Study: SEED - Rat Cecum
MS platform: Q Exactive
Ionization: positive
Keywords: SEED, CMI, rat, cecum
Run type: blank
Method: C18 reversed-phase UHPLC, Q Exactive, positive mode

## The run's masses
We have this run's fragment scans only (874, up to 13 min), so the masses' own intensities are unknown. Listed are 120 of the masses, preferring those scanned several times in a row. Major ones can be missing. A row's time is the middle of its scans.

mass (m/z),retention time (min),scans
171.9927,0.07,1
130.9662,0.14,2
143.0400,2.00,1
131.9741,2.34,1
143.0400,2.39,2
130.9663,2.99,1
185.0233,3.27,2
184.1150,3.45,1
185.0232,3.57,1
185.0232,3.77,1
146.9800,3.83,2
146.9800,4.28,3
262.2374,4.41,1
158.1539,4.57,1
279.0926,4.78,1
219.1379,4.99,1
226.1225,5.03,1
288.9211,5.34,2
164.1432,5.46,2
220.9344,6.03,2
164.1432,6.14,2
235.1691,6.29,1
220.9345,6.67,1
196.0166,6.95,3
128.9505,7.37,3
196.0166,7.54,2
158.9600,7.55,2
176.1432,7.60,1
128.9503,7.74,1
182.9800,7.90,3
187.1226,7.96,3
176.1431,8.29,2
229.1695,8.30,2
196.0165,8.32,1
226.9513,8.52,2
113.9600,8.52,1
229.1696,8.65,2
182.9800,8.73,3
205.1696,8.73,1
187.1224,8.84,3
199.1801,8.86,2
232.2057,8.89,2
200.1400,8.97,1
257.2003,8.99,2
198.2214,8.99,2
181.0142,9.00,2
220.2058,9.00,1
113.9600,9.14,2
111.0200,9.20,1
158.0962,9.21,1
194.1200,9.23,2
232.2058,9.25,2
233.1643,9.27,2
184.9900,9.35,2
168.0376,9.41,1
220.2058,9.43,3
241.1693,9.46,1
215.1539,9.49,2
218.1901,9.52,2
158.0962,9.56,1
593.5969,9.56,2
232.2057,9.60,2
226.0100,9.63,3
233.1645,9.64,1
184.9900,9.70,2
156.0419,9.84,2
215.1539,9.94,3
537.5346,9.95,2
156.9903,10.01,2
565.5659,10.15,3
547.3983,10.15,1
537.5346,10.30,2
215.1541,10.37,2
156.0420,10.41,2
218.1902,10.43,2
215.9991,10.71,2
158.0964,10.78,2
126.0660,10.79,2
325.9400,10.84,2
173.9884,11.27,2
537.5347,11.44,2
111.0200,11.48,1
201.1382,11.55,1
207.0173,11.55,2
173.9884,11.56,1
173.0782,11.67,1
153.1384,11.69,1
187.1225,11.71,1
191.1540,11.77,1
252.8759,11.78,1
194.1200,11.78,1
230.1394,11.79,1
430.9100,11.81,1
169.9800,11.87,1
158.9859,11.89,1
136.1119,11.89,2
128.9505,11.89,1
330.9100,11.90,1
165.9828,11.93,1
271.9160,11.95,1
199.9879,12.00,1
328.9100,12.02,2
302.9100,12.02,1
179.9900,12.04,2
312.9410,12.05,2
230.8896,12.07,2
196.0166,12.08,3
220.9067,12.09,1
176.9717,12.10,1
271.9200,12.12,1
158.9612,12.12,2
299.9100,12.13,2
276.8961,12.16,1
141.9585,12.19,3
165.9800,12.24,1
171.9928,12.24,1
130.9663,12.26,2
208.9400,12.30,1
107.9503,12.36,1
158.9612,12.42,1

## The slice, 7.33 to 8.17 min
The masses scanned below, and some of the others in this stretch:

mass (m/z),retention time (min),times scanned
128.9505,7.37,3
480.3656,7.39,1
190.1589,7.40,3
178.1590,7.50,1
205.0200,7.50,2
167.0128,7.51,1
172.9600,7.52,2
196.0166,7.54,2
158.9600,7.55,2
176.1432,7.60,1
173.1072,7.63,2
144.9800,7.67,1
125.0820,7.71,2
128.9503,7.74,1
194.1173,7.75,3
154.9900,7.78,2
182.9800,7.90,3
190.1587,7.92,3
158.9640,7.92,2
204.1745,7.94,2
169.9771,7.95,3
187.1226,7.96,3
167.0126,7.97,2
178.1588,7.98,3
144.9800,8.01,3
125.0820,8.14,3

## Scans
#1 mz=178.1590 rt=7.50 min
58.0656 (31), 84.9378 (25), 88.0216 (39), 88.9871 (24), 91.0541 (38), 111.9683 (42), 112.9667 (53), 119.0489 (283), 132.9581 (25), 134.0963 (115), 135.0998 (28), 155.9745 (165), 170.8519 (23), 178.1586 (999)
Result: Best ion formula, uncertain: C12H20N+.

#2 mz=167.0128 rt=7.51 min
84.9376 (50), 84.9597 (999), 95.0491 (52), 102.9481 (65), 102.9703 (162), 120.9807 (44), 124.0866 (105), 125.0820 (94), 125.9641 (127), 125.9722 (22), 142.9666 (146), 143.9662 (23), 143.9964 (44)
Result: Likely inorganic or metal-containing ion.

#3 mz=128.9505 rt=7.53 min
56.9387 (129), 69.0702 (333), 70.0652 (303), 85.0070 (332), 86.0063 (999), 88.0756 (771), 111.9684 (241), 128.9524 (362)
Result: No formula scored well. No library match.

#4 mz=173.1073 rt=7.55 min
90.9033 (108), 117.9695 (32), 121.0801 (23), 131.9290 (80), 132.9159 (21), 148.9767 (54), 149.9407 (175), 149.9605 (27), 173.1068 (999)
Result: Likely inorganic or metal-containing ion.

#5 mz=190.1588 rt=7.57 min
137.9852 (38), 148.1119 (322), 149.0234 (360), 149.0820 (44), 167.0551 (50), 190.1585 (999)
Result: Best ion formula, uncertain: C13H20N+.

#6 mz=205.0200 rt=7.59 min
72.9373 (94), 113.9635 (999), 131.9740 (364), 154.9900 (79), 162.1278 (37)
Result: Likely inorganic or metal-containing ion.

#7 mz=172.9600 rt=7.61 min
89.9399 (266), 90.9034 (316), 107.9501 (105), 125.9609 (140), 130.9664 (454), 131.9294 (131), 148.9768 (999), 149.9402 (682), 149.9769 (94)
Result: Likely inorganic or metal-containing ion.

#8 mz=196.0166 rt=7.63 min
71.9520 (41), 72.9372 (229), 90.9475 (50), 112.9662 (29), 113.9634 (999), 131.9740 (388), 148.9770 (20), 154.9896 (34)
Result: Likely inorganic or metal-containing ion.

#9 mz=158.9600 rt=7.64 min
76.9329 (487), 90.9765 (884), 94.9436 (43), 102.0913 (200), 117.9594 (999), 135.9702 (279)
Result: Likely inorganic or metal-containing ion.

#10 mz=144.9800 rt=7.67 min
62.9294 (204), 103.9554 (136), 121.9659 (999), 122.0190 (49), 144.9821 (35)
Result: Likely inorganic or metal-containing ion.

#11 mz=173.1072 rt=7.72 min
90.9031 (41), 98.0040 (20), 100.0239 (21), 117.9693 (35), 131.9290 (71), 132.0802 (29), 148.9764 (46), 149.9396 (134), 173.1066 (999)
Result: Likely inorganic or metal-containing ion.

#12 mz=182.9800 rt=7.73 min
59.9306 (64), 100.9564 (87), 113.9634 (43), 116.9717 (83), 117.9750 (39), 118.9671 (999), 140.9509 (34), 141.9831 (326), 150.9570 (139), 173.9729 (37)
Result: Likely inorganic or metal-containing ion.

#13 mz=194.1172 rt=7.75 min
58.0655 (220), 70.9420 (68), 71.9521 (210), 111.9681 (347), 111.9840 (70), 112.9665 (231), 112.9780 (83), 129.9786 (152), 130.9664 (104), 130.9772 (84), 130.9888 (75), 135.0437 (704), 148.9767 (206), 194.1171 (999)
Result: Ion C11H16NO2+, likely [M]+ of C11H16NO2; structure open.

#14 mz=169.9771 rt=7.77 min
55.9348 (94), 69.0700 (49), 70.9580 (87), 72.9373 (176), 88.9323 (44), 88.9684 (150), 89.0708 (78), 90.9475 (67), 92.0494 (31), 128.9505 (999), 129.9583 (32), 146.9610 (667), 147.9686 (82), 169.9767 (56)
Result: Likely inorganic or metal-containing ion.

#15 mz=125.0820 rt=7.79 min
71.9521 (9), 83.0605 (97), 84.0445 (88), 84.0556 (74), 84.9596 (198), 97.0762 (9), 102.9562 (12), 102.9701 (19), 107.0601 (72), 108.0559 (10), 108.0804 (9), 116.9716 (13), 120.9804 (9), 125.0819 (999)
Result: Best ion formula, uncertain: C5H9N4+.

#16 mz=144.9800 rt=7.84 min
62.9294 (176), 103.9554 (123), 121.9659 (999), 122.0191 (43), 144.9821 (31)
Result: Likely inorganic or metal-containing ion.

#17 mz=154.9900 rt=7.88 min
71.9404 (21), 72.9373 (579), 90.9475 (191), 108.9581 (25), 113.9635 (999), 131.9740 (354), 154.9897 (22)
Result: Likely inorganic or metal-containing ion.

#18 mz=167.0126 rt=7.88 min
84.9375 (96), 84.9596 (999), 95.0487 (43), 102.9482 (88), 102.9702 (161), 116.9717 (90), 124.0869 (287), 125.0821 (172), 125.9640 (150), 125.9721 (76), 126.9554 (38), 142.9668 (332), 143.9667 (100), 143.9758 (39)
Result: Likely inorganic or metal-containing ion.

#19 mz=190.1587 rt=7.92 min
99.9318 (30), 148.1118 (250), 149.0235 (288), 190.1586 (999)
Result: Ion C13H20N+, likely [M+H]+ of C13H19N; structure open.

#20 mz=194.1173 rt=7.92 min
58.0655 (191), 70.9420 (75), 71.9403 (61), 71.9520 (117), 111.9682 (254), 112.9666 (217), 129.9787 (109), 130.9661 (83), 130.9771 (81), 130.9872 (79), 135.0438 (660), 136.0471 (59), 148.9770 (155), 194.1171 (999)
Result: Ion C11H16NO2+, likely [M]+ of C11H16NO2; structure open.

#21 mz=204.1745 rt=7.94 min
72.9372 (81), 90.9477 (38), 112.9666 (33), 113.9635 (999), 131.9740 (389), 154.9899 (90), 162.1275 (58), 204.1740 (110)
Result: Best ion formula, uncertain: C14H22N+. Another ion of the same compound would help confirm this. Some main peaks are unassigned, so the spectrum may be mixed.

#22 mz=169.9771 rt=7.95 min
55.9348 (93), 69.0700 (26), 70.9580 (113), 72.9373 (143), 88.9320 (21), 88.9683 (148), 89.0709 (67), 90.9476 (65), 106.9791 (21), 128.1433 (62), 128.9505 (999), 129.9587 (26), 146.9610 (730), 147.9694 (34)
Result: Likely inorganic or metal-containing ion.

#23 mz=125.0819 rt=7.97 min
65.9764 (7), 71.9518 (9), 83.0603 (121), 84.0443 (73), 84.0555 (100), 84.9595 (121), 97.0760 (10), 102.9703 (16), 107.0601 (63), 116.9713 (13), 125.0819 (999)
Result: Best ion formula, uncertain: C5H9N4+.

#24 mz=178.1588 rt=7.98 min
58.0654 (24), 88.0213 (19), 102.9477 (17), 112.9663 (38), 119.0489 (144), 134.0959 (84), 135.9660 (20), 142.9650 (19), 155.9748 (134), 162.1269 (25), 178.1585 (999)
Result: Best ion formula, uncertain: C12H20N+.

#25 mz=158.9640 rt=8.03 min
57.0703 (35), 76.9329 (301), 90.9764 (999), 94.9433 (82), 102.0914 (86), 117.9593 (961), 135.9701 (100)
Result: Likely salt cluster ion.

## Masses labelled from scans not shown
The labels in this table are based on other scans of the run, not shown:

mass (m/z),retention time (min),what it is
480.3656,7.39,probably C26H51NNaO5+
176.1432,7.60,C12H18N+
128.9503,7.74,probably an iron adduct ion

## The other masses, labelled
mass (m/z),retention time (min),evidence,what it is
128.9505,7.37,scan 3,unassigned
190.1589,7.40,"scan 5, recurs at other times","tentatively C13H20N+ (perhaps background, or a peak's tail)"
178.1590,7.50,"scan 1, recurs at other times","tentatively C12H20N+ (perhaps background, or a peak's tail)"
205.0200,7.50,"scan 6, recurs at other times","probably an inorganic or metal-containing ion (perhaps background, or a peak's tail)"
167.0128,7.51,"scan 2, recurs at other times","probably an inorganic or metal-containing ion (perhaps background, or a peak's tail)"
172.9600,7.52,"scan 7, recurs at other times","probably an inorganic or metal-containing ion (perhaps background, or a peak's tail)"
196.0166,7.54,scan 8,probably an inorganic or metal-containing ion
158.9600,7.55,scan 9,probably an inorganic or metal-containing ion
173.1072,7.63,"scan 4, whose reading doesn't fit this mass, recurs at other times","unassigned (perhaps background, or a peak's tail)"
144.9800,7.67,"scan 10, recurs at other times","probably an inorganic or metal-containing ion (perhaps background, or a peak's tail)"
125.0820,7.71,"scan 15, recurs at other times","tentatively C5H9N4+ (perhaps background, or a peak's tail)"
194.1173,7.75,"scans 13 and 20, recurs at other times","probably C11H16NO2 [M]+ (perhaps background, or a peak's tail)"
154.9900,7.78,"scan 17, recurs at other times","probably an inorganic or metal-containing ion (perhaps background, or a peak's tail)"
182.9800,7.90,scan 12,probably an inorganic or metal-containing ion
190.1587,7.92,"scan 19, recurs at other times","probably C13H19N [M+H]+ (perhaps background, or a peak's tail)"
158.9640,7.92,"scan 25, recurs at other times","probably a salt cluster ion (perhaps background, or a peak's tail)"
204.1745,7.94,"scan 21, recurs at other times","tentatively C14H22N+ (the spectrum may be mixed) (perhaps background, or a peak's tail)"
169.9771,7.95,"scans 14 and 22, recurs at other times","probably an inorganic or metal-containing ion (perhaps background, or a peak's tail)"
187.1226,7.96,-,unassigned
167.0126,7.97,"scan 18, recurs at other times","probably an inorganic or metal-containing ion (perhaps background, or a peak's tail)"
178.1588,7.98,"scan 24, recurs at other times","tentatively C12H20N+ (perhaps background, or a peak's tail)"
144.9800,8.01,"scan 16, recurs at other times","probably an inorganic or metal-containing ion (perhaps background, or a peak's tail)"
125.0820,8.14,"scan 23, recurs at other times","tentatively C5H9N4+ (perhaps background, or a peak's tail)"